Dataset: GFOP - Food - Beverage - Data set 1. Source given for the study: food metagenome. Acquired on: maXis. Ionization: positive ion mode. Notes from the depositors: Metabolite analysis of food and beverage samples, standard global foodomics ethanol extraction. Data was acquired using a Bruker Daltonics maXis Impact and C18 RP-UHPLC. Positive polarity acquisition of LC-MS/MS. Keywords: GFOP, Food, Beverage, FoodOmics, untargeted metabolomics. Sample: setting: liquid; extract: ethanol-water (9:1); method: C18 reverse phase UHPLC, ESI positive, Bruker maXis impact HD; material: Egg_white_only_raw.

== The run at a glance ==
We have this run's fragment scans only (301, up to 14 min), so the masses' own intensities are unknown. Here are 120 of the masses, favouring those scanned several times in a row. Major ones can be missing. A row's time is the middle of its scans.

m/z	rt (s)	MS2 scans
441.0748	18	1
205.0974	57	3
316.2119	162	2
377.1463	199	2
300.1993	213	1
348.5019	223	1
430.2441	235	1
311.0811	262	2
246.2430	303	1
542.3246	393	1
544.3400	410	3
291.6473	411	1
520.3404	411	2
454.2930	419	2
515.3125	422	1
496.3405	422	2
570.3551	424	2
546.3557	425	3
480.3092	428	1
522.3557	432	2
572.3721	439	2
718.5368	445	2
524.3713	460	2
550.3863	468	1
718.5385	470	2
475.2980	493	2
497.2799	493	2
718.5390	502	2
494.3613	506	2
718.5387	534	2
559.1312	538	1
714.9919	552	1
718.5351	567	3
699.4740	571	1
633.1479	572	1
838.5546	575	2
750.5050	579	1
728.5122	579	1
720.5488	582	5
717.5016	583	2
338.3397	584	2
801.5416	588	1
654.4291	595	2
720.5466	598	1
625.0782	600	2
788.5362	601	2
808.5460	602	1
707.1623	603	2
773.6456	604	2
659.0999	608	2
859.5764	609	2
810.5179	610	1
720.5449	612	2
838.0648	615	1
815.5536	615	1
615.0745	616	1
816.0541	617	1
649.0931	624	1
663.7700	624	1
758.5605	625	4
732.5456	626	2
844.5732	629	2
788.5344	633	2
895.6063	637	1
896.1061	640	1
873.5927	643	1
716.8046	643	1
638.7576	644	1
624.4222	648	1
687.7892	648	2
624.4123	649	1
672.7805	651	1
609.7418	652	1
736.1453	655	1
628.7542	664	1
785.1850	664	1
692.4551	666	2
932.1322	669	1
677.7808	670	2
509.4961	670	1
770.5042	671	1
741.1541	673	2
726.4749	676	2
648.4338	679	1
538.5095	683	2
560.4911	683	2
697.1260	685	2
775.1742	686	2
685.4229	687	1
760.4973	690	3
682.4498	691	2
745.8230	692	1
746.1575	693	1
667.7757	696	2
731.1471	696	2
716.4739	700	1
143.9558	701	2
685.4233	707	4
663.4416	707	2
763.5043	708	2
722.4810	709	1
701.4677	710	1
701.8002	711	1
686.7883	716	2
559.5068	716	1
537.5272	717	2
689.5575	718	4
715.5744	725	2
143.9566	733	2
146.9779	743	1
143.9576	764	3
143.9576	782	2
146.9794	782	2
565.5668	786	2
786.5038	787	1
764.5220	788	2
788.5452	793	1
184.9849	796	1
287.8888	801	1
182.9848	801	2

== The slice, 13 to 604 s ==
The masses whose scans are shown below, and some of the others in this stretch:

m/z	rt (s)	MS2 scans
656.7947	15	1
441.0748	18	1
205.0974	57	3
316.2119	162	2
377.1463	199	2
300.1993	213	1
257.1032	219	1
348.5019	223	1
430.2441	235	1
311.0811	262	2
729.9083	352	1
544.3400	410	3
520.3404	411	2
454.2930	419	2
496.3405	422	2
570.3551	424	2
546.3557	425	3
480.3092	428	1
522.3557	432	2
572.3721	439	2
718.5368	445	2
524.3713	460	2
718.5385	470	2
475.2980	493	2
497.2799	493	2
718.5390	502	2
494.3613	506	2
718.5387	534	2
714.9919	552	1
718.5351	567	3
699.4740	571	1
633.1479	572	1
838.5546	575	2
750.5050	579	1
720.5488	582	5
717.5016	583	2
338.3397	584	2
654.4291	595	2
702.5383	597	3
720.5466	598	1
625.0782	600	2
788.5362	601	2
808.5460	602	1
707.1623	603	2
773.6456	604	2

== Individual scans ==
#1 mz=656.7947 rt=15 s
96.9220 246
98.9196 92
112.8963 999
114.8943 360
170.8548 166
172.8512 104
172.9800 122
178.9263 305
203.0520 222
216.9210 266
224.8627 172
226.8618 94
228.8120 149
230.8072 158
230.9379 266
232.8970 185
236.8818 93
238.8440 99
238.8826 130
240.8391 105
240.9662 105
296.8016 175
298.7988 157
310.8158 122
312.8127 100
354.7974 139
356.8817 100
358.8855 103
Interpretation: Reads as inorganic or metal-containing ion.

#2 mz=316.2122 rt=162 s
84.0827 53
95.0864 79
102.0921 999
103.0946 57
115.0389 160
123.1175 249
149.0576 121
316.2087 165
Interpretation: Likely formula C16H29NO5 ([M+H]+, ion C16H30NO5+). Likely class: Fatty Acyls.
Annotated peaks: m/z 95.0864 C7H11+ | m/z 102.0921 C5H12NO+ | m/z 115.0389 C5H7O3+ | m/z 123.1175 C9H15+ | m/z 316.2087 C16H30NO5+ precursor
Candidates for C16H29NO5 [M+H]+, with the chance of each: COC(=O)CCC(=O)OCCN1C(C)(C)CC(O)CC1(C)C (0.11) | CC1(C)CC(OC(=O)CCCC(=O)O)CC(C)(C)N1CCO (in silico) (0.03) | COC(=O)CCC(=O)OC1CC(C)(C)N(CCO)C(C)(C)C1 (in silico) (0.03) | not listed (0.83)

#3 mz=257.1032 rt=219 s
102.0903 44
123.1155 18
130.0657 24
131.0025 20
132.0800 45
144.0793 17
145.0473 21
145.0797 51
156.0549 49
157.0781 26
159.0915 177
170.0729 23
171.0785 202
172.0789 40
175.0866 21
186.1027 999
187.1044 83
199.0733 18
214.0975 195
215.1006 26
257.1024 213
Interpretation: [M+H]+ of C13H12N4O2, probably Lumiflavin, Cc1cc2nc3c(O)nc(=O)nc-3n(C)c2cc1C. Likely class: Pteridines and derivatives.
Annotated peaks: m/z 132.0800 C9H10N+ | m/z 156.0549 C9H6N3+ | m/z 159.0915 C10H11N2+ (loss of C3H2N2O2) | m/z 171.0785 C10H9N3+• | m/z 186.1027 C11H12N3+ (loss of C2HNO2) | m/z 214.0975 C12H12N3O+ (loss of HNCO) | m/z 257.1024 C13H13N4O2+ precursor
Candidates for C13H12N4O2 [M+H]+, with the chance of each: Lumiflavin, Cc1cc2nc3c(O)nc(=O)nc-3n(C)c2cc1C (0.79) | not listed (0.21)

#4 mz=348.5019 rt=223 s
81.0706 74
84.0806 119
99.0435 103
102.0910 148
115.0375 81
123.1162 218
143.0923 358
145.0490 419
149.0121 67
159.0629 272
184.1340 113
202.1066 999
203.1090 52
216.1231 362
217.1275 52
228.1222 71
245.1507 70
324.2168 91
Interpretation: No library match. Formula: undetermined. By mass alone: 143.0923 C5H11N4O+, 123.1162 C9H15+, 84.0806 C5H10N+, 81.0706 C6H9+.

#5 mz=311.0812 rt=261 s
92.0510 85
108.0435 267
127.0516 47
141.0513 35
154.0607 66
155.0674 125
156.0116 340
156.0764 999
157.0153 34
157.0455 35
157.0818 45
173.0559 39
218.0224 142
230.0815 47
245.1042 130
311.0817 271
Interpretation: [M+H]+ of C12H14N4O4S, probably Sulfadimethoxine, COc1cc(NS(=O)(=O)c2ccc(N)cc2)nc(OC)n1. Likely class: Benzene and substituted derivatives.
Annotated peaks: m/z 108.0435 C6H6NO+ | m/z 154.0607 C6H8N3O2+ (*Nc1cc(OC)nc(OC)n1) | m/z 156.0116 C6H6NO2S+ (*S(=O)(=O)c1ccc(N)cc1) | m/z 156.0764 C6H10N3O2+ (*Nc1cc(OC)nc(OC)n1) | m/z 218.0224 C6H8N3O4S+ (*S(=O)(=O)Nc1cc(OC)nc(OC)n1) | m/z 245.1042 C12H13N4O2+ (loss of H2O2S) | m/z 311.0817 C12H15N4O4S+ precursor
Candidates for C12H14N4O4S [M+H]+, with the chance of each: Sulfadimethoxine, COc1cc(NS(=O)(=O)c2ccc(N)cc2)nc(OC)n1 (0.79) | sulphamoprine, COc1cc(OC)nc(NS(=O)(=O)c2ccc(N)cc2)n1 (0.09) | Sulfadoxine, COc1ncnc(NS(=O)(=O)c2ccc(N)cc2)c1OC (0.05) | not listed (0.07)

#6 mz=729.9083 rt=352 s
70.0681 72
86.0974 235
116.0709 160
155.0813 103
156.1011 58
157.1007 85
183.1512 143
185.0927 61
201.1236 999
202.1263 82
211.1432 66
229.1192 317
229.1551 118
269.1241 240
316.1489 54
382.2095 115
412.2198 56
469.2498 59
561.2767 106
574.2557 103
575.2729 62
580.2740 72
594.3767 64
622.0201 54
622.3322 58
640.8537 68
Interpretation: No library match. Formula: undetermined. By mass alone: 157.1007 C12H13+, 155.0813 C7H11N2O2+, 116.0709 C5H10NO2+.

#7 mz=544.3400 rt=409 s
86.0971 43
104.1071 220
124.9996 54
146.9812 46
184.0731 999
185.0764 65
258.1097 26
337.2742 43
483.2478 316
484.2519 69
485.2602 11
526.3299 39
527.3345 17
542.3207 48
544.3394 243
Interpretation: Likely the lipid LPC 20:4 (C28H50NO7P, [M+H]+).
Annotated peaks: m/z 86.0971 C5H12N+ | m/z 104.1071 C5H14NO+ | m/z 124.9996 C2H6O4P+ | m/z 337.2742 C21H37O3+ | m/z 544.3394 C28H51NO7P+ precursor

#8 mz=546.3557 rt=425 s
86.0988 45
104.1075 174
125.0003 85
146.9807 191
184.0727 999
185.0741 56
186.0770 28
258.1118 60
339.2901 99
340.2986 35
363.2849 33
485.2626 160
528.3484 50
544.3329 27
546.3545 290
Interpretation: Likely the lipid LPC 20:3 (C28H52NO7P, [M+H]+).
Annotated peaks: m/z 104.1075 C5H14NO+ | m/z 125.0003 C2H6O4P+ | m/z 258.1118 C15H16NO3+ | m/z 339.2901 C21H39O3+ | m/z 546.3545 C28H53NO7P+ precursor

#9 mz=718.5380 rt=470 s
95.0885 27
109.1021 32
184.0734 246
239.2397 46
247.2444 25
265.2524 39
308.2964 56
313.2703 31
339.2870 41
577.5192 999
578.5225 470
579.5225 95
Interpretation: Composition C39H77NO8P+; not identified further. Likely class: Glycerophospholipids. A better scan would help confirm this.
Annotated peaks: m/z 577.5192 C37H69O4+

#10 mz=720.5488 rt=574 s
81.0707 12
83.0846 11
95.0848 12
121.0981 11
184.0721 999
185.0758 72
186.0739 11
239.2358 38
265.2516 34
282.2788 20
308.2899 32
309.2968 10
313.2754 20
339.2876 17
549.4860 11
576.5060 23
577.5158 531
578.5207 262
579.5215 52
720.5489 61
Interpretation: Tentative composition C39H77NO8P+. What was isolated is the M+2 isotope of that ion.

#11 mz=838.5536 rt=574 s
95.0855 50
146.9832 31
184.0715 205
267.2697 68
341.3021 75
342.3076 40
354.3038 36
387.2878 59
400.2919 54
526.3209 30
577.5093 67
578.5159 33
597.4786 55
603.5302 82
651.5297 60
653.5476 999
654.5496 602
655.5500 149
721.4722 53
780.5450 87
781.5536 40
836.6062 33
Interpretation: Tentative composition C46H79NO10P+. What was isolated is the M+2 isotope of that ion.

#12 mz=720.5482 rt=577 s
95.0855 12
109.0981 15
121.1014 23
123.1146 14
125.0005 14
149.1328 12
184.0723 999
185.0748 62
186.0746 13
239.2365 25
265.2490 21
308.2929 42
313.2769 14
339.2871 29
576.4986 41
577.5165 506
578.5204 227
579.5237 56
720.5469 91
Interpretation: Tentative composition C39H77NO8P+. What was isolated is the M+2 isotope of that ion.

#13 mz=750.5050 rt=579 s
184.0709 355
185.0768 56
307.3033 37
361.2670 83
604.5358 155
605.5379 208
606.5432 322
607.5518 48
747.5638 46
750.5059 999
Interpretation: Tentative composition C42H73NO8P+.

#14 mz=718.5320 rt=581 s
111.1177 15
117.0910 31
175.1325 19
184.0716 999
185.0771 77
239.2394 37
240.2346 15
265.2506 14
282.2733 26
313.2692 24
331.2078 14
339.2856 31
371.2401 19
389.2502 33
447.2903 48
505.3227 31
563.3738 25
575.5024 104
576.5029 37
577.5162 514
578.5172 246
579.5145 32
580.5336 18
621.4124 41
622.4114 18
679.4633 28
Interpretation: Tentative composition C39H75NO8P+. What was isolated is the M+2 isotope of that ion.

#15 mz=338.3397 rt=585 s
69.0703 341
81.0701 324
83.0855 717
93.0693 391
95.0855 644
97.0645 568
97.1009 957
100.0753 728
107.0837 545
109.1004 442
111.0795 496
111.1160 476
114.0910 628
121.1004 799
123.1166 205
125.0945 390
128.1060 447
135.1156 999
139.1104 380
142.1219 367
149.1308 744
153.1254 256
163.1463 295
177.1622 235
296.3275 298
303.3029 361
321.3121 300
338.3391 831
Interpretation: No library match. Formula: undetermined. Precursor loses NH3 to 321.3121, H2O + NH3 to 303.3029. By mass alone: 123.1166 C9H15+, 121.1004 C9H13+, 97.1009 C7H13+, 95.0855 C7H11+, 93.0693 C7H9+, 83.0855 C6H11+, 81.0701 C6H9+, 69.0703 C5H9+.

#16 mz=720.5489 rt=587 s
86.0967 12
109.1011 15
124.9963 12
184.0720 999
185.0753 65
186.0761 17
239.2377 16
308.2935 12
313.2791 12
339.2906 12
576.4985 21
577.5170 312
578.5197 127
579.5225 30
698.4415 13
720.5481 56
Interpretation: Tentative composition C39H77NO8P+. What was isolated is the M+2 isotope of that ion.

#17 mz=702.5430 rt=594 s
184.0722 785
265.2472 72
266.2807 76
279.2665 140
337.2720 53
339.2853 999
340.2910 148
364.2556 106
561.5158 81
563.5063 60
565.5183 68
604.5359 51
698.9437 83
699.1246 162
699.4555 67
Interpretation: Composition C39H77NO7P+; not identified further. A better scan would help confirm this.

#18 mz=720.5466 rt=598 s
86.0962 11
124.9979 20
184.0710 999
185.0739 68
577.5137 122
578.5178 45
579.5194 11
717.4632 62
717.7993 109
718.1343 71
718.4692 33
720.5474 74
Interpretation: Tentative composition C39H77NO8P+. What was isolated is the M+2 isotope of that ion.

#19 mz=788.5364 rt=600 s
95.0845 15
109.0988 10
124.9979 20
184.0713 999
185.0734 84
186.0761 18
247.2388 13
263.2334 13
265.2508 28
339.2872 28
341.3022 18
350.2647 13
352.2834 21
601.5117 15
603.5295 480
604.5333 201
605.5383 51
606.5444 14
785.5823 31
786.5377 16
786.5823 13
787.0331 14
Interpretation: Tentative composition C42H77NO10P+. What was isolated is the M+2 isotope of that ion.

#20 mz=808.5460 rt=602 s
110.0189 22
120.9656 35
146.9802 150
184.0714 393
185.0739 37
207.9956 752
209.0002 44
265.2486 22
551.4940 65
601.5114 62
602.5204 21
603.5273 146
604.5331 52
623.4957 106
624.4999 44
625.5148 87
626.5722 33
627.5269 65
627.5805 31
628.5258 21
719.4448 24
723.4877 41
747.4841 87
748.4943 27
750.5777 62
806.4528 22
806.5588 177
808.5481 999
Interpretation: Tentative composition C43H80NNaO9P+.
Annotated peaks: m/z 146.9802 C3HNO6+• | m/z 626.5722 C38H76NO5+ | m/z 808.5481 C43H80NNaO9P+ precursor

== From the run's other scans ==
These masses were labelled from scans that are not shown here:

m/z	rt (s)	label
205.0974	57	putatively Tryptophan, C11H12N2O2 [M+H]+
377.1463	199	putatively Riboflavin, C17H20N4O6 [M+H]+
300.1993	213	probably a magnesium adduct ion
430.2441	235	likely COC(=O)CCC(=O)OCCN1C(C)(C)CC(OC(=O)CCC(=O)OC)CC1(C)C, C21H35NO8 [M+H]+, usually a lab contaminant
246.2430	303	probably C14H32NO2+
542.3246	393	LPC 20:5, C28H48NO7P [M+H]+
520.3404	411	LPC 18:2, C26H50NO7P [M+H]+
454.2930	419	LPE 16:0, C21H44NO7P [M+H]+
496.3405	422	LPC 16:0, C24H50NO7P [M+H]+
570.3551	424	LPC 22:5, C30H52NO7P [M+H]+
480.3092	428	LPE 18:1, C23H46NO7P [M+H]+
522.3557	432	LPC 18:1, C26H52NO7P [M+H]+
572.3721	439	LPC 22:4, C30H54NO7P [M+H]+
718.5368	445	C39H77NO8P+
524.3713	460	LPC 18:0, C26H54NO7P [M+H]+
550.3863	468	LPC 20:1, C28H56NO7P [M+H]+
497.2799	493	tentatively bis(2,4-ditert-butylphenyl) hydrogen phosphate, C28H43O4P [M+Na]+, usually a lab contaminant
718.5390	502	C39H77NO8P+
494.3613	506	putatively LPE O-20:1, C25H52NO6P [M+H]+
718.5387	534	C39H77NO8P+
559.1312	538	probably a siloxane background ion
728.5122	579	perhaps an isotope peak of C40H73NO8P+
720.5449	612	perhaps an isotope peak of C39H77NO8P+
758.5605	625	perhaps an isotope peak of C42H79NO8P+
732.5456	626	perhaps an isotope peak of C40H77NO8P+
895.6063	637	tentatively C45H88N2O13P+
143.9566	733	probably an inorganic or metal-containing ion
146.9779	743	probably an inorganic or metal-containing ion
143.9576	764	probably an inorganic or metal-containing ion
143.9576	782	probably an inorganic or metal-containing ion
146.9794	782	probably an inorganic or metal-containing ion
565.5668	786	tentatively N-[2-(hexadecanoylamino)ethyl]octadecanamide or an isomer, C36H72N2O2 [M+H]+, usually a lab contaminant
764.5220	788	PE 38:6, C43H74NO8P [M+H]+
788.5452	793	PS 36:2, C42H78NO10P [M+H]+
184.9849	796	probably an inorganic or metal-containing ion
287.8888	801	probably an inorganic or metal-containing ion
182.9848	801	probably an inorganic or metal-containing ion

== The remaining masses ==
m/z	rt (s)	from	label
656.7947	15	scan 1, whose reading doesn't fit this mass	unknown
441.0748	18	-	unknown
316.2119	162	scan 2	probably C16H29NO5 [M+H]+
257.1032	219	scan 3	likely Lumiflavin, C13H12N4O2 [M+H]+
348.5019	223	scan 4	unknown
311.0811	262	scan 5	likely Sulfadimethoxine, C12H14N4O4S [M+H]+, often an added standard
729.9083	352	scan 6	unknown
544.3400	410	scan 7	likely LPC 20:4, C28H50NO7P [M+H]+
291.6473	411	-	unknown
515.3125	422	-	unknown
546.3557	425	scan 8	likely LPC 20:3, C28H52NO7P [M+H]+
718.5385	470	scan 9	probably C39H77NO8P+
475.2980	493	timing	probably [M+H]+ of the molecule that gives 497.2799 (C28H43O4P), usually a lab contaminant
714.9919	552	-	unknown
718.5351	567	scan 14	perhaps an isotope peak of C39H75NO8P+
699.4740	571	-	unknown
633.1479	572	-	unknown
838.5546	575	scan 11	perhaps an isotope peak of C46H79NO10P+
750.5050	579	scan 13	tentatively C42H73NO8P+
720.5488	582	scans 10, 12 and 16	perhaps an isotope peak of C39H77NO8P+
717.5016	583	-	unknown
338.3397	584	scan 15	unknown
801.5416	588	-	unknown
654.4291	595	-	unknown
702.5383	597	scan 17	probably C39H77NO7P+
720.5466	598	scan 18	perhaps an isotope peak of C39H77NO8P+
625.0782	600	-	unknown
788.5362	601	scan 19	perhaps an isotope peak of C42H77NO10P+
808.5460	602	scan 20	tentatively C43H80NNaO9P+
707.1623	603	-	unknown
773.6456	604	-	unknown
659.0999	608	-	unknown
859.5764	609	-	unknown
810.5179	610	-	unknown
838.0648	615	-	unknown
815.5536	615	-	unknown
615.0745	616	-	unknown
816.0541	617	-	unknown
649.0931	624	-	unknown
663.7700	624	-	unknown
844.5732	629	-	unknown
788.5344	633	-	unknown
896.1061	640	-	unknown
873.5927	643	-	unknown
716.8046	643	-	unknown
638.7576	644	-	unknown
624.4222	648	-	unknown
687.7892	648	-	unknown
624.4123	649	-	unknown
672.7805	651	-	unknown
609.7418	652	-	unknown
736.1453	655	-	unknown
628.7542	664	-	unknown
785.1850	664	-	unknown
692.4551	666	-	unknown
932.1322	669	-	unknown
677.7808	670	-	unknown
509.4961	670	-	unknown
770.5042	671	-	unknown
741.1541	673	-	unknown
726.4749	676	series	probably a PEG-type polymer or detergent, one of a series 44.026 Da apart in neutral mass
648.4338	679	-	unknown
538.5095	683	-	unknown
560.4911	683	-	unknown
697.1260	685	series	probably a PEG-type polymer or detergent, one of a series 44.026 Da apart in neutral mass
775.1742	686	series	probably a PEG-type polymer or detergent, one of a series 44.026 Da apart in neutral mass
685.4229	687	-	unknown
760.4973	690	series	probably a PEG-type polymer or detergent, one of a series 44.026 Da apart in neutral mass
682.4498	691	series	probably a PEG-type polymer or detergent, one of a series 44.026 Da apart in neutral mass
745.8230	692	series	probably a PEG-type polymer or detergent, one of a series 44.026 Da apart in neutral mass
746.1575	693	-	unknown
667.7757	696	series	probably a PEG-type polymer or detergent, one of a series 44.026 Da apart in neutral mass
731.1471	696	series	probably a PEG-type polymer or detergent, one of a series 44.026 Da apart in neutral mass
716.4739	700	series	probably a PEG-type polymer or detergent, one of a series 44.026 Da apart in neutral mass
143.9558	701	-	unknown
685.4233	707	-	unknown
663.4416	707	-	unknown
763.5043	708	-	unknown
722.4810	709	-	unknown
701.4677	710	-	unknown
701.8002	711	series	probably a PEG-type polymer or detergent, one of a series 44.026 Da apart in neutral mass
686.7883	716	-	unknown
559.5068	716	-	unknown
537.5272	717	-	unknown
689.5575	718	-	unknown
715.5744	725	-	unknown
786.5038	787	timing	probably [M+Na]+ of the molecule that gives 764.5220 (PE 38:6)

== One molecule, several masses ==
- At 493 s, 2 masses probably come from one molecule, tentatively bis(2,4-ditert-butylphenyl) hydrogen phosphate (C28H43O4P), usually a lab contaminant: 497.2799 [M+Na]+ and 475.2980 [M+H]+.
- At 788 s, 2 masses probably come from one molecule, PE 38:6 (C43H74NO8P): 764.5220 [M+H]+ and 786.5038 [M+Na]+.